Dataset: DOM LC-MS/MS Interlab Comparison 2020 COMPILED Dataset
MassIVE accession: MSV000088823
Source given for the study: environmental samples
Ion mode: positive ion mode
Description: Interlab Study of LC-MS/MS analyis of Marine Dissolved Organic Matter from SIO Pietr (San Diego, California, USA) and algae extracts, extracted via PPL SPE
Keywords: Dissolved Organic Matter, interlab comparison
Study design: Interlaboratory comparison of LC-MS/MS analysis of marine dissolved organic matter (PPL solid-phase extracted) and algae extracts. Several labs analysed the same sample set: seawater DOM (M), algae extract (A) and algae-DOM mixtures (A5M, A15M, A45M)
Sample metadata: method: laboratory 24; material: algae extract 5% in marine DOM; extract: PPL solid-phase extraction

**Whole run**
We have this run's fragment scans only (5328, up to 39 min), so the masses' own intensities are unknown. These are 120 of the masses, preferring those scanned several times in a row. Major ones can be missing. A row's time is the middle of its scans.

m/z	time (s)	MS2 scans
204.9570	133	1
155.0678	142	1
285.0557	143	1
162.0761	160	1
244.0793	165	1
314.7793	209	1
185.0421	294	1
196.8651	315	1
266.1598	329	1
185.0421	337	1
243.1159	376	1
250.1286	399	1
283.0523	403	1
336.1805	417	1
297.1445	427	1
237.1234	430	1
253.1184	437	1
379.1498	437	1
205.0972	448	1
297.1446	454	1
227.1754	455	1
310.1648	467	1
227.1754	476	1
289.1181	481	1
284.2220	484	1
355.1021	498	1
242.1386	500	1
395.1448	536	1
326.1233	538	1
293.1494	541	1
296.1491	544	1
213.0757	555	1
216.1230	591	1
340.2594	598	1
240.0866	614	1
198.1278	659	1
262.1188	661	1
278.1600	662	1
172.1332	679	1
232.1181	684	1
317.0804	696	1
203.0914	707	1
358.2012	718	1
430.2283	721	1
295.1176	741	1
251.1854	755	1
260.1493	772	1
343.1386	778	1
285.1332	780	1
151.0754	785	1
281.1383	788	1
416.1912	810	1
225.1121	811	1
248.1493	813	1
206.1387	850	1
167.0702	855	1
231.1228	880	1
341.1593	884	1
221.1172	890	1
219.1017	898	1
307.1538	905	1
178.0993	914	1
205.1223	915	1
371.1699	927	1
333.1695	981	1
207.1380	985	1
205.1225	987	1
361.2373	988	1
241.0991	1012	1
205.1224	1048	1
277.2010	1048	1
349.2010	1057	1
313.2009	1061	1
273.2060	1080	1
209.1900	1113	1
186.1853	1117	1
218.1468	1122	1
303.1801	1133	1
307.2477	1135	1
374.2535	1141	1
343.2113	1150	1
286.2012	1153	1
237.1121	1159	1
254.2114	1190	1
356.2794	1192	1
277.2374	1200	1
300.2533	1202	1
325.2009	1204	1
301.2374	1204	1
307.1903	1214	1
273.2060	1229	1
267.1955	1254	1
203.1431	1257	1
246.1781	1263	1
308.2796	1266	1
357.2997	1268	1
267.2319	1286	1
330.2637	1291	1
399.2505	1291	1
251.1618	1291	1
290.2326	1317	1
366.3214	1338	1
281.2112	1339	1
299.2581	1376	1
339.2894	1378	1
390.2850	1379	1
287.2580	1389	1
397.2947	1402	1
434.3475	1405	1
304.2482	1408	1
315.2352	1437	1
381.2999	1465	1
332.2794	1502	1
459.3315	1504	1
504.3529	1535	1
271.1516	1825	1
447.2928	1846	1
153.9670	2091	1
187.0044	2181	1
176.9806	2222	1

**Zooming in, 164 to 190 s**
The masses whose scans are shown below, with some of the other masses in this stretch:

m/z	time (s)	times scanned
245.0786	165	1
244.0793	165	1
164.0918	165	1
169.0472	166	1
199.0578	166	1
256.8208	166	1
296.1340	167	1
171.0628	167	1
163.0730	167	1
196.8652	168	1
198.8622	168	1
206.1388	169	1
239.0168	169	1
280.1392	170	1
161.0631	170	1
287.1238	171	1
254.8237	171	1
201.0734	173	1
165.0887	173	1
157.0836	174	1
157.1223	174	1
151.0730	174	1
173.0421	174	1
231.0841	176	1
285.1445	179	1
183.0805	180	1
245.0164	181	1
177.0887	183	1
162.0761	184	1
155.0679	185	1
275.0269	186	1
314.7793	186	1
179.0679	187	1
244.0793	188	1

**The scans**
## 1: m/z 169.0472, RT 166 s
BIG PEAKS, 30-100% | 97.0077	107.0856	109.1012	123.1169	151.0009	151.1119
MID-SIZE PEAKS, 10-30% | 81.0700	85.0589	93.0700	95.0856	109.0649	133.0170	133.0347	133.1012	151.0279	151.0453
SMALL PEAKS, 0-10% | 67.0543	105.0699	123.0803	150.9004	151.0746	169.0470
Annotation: Tentative composition C6H10NaO4+. Much of the strong signal is not assigned to this ion.

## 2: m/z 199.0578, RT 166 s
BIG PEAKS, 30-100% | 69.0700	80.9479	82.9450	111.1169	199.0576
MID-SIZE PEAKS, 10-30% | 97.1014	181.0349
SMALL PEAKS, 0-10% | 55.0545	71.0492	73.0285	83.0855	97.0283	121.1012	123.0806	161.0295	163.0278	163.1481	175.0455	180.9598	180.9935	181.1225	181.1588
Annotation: Assigned ions: 73.0285 C3H5O2+, 69.0700 C5H9+, 55.0545 C4H7+. Tentative composition C7H12NaO5+. Much of the strong signal is not assigned to this ion.

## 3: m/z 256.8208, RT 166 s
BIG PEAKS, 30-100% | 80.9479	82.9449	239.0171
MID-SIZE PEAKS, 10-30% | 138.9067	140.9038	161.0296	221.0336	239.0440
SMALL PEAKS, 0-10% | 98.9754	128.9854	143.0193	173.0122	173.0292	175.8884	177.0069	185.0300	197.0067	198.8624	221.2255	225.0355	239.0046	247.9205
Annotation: Reads as inorganic or metal-containing ion.

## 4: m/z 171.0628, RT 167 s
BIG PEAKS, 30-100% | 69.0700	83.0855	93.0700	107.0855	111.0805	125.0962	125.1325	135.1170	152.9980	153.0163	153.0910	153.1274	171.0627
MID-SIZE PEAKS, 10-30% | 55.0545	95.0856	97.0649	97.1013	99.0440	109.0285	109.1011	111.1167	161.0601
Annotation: Peaks explained: 99.0440 C5H7O2+, 97.0649 C6H9O+, 69.0700 C5H9+, 55.0545 C4H7+. Ion C6H12NaO4+, likely [M+Na]+ of C6H12O4; structure open.

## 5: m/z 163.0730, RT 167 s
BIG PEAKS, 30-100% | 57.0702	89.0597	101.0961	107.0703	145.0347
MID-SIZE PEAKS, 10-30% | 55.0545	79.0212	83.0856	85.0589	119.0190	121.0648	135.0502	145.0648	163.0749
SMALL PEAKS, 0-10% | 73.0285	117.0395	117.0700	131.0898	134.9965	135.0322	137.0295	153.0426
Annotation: Assigned product ions: 145.0648 C10H9O+, 55.0545 C4H7+. Tentative composition C10H11O2+.

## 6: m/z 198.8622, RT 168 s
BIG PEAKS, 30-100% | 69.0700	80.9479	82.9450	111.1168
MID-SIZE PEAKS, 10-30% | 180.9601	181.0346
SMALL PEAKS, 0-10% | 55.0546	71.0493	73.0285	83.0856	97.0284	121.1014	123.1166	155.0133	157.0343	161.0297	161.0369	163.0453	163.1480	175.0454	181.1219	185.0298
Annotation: No confident match or formula.

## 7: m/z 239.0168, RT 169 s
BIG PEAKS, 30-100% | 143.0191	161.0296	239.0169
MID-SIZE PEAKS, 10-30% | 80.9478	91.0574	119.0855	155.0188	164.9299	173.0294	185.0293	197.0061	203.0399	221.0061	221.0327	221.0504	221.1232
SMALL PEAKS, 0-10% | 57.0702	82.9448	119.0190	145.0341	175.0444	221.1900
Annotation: Mass differences fit H2O to 221.0061, HCl to 203.0399, C2H2O to 197.0061.

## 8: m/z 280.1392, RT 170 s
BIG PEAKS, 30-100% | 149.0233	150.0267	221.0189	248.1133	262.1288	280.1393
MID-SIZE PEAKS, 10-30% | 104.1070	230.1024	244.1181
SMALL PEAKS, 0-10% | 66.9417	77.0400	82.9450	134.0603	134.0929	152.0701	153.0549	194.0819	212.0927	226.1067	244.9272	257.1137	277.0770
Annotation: Fragments: 262.1288 C11H20NO6+, 248.1133 C10H18NO6+, 149.0233 C8H5O3+, 104.1070 C5H14NO+. Ion C11H22NO7+, likely [M+H]+ of C11H21NO7; structure open.

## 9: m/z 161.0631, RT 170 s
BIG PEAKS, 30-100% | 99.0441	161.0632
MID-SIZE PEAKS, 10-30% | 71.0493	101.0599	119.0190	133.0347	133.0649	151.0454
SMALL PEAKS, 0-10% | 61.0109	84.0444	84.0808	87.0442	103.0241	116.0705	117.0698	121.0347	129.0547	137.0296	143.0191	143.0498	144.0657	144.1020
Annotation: Tentative composition C7H13O2S+. The call may need more than this one scan.

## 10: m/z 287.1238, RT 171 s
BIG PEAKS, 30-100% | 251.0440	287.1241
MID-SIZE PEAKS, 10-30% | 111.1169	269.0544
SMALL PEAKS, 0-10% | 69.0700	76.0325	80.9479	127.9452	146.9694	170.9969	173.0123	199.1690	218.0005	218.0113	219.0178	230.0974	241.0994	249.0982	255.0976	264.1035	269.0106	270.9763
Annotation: Mass differences fit CH4O to 255.0976. Fragments with one fitting formula: 111.1169 C8H15+, 69.0700 C5H9+.

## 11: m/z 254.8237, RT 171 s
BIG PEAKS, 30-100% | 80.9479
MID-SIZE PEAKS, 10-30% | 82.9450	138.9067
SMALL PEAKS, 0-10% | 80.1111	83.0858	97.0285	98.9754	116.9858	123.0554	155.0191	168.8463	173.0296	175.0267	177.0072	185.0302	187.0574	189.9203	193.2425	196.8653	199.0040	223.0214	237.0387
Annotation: Reads as inorganic or metal-containing ion.

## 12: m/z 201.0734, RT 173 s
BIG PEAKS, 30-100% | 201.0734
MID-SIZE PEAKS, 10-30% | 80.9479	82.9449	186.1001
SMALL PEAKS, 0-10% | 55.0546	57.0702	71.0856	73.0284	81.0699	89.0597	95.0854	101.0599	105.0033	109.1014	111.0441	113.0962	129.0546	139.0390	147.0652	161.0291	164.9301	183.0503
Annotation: Tentative composition C7H14NaO5+.

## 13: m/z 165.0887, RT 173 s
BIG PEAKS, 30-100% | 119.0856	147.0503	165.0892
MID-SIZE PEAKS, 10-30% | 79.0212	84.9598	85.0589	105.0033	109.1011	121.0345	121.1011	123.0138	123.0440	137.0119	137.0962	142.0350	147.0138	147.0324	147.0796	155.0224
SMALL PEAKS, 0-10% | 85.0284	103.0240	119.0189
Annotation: Fragments with one fitting formula: 109.1011 C8H13+, 85.0284 C4H5O2+.

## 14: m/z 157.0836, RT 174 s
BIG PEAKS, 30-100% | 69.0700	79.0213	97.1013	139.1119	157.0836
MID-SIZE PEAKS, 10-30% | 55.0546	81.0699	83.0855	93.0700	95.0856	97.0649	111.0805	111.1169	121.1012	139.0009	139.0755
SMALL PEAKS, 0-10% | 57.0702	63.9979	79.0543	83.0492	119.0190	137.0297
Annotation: Ion C6H14NaO3+, likely [M+Na]+ of C6H14O3; structure open. Much of the strong signal is not assigned to this ion.

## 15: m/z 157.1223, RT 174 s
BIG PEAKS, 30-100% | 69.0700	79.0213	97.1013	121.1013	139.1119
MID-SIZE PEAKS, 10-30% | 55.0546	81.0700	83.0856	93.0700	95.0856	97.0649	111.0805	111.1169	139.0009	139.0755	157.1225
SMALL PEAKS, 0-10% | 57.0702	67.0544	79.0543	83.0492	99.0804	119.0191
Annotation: Assigned product ions: 139.1119 C9H15O+, 121.1013 C9H13+, 111.0805 C7H11O+, 97.1013 C7H13+, 97.0649 C6H9O+, 69.0700 C5H9+. Ion C9H17O2+, likely [M+H]+ of C9H16O2; structure open.
Possible structures for C9H16O2 [M+H]+ (probability):
- Delta-nonalactone, CCCCC1CCCC(=O)O1: 10%
- other: 90%

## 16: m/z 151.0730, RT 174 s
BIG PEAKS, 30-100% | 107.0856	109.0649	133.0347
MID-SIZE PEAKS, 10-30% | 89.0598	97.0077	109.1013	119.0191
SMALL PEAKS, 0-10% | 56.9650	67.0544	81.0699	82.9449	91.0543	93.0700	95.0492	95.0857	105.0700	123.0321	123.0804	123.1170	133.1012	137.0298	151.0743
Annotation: Fragments with one fitting formula: 109.0649 C7H9O+, 95.0857 C7H11+, 89.0598 C4H9O2+, 81.0699 C6H9+.

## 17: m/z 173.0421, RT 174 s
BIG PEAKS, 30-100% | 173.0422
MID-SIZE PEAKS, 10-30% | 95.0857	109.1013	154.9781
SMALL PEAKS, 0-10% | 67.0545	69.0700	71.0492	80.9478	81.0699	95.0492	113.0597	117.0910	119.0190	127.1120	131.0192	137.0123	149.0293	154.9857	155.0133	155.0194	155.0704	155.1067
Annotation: Fragments with one fitting formula: 71.0492 C4H7O+.

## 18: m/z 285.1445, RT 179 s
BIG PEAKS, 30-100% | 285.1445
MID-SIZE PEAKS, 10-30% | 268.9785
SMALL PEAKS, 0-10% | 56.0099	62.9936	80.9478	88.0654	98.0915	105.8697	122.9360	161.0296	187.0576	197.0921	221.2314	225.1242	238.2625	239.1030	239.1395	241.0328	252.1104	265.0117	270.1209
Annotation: Peaks explained: 239.1395 C12H19N2O3+, 239.1030 C11H15N2O4+, 225.1242 C11H17N2O3+, 197.0921 C9H13N2O3+. Tentative composition C13H21N2O5+.

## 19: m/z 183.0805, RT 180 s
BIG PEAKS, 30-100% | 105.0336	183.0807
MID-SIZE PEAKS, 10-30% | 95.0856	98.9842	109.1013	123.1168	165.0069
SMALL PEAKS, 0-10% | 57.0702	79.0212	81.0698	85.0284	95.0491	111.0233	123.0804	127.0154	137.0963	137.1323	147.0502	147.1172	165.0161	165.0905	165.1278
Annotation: Assigned ions: 105.0336 C7H5O+, 95.0491 C6H7O+. Tentatively Benzophenone, O=C(c1ccccc1)c1ccccc1 or a related isomer (C13H10O, [M+H]+).
Possible structures for C13H10O [M+H]+ (probability):
- Benzophenone, O=C(c1ccccc1)c1ccccc1: 32%
- other: 68%

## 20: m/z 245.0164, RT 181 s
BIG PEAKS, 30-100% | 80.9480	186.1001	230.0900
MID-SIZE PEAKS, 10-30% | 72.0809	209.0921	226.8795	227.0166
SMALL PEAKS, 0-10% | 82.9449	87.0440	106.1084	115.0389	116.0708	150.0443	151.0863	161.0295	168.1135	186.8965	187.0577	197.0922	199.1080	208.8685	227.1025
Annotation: No annotation.

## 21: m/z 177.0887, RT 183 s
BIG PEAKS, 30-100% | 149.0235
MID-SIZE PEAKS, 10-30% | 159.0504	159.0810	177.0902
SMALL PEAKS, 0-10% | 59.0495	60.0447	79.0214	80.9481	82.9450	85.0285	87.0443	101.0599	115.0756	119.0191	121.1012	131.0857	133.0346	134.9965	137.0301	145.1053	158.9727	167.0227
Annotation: Composition C9H14NaO2+; not identified further. This ion alone may not settle the call. Much of the strong signal is not assigned to this ion.

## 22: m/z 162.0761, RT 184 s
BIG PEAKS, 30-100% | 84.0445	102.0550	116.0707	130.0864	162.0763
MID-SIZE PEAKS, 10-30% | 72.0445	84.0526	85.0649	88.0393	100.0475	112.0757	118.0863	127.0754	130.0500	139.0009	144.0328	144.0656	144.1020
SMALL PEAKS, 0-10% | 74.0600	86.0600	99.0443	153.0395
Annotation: Ion C6H12NO4+, likely [M+H]+ of C6H11NO4; structure open.

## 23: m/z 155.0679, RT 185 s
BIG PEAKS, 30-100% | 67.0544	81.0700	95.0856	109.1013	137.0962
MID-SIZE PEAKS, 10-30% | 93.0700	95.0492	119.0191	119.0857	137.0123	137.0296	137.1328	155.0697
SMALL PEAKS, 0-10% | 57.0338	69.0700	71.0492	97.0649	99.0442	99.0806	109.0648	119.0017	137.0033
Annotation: Tentative composition C6H12NaO3+. Much of the strong signal is not assigned to this ion.

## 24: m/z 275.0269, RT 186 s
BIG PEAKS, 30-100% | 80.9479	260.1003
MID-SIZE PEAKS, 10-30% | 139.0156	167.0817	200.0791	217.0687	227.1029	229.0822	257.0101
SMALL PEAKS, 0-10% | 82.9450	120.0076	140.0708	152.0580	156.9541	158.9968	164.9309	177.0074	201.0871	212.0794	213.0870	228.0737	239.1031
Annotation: Unassigned.

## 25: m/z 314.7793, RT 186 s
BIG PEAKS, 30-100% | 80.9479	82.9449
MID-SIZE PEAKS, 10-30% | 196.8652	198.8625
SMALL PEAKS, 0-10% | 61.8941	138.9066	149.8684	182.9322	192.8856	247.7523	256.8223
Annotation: Reads as inorganic or metal-containing ion.

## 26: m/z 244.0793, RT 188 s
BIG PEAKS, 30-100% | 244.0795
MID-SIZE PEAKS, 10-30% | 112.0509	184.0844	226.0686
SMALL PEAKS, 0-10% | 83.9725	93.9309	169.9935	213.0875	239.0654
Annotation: Tentative composition C8H15NNaO6+. This ion alone may not settle the call.

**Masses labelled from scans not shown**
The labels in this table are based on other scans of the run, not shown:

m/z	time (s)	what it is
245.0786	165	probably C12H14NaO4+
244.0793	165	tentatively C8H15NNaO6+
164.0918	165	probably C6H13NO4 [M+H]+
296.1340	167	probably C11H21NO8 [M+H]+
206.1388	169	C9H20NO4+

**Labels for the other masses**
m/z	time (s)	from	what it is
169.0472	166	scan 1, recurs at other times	tentatively C6H10NaO4+ (the spectrum may be mixed) (perhaps background, or a peak's tail)
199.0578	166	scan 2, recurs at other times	tentatively C7H12NaO5+ (the spectrum may be mixed) (perhaps background, or a peak's tail)
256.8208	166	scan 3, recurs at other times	probably an inorganic or metal-containing ion (perhaps background, or a peak's tail)
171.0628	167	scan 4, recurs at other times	probably C6H12O4 [M+Na]+ (perhaps background, or a peak's tail)
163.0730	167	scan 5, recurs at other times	tentatively C10H11O2+ (perhaps background, or a peak's tail)
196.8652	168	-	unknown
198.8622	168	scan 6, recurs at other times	unknown (perhaps background, or a peak's tail)
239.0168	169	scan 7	unknown
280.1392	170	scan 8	probably C11H21NO7 [M+H]+
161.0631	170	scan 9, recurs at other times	tentatively C7H13O2S+ (perhaps background, or a peak's tail)
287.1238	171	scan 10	unknown
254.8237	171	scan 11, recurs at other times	probably an inorganic or metal-containing ion (perhaps background, or a peak's tail)
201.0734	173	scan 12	tentatively C7H14NaO5+
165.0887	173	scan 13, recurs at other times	unknown (perhaps background, or a peak's tail)
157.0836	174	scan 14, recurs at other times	probably C6H14O3 [M+Na]+ (the spectrum may be mixed) (perhaps background, or a peak's tail)
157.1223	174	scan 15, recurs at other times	probably C9H16O2 [M+H]+ (perhaps background, or a peak's tail)
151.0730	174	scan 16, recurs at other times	unknown (perhaps background, or a peak's tail)
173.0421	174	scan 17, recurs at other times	unknown (perhaps background, or a peak's tail)
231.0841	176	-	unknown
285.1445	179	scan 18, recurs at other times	tentatively C13H21N2O5+ (perhaps background, or a peak's tail)
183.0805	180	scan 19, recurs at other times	tentatively Benzophenone or an isomer, C13H10O [M+H]+, usually a lab contaminant (perhaps background, or a peak's tail)
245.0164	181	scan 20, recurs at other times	unknown (perhaps background, or a peak's tail)
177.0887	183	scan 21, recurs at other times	probably C9H14NaO2+ (the spectrum may be mixed) (perhaps background, or a peak's tail)
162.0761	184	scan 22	probably C6H11NO4 [M+H]+
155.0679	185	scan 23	tentatively C6H12NaO3+ (the spectrum may be mixed)
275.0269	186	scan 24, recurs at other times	unknown (perhaps background, or a peak's tail)
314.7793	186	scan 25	probably an inorganic or metal-containing ion
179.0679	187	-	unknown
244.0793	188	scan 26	tentatively C8H15NNaO6+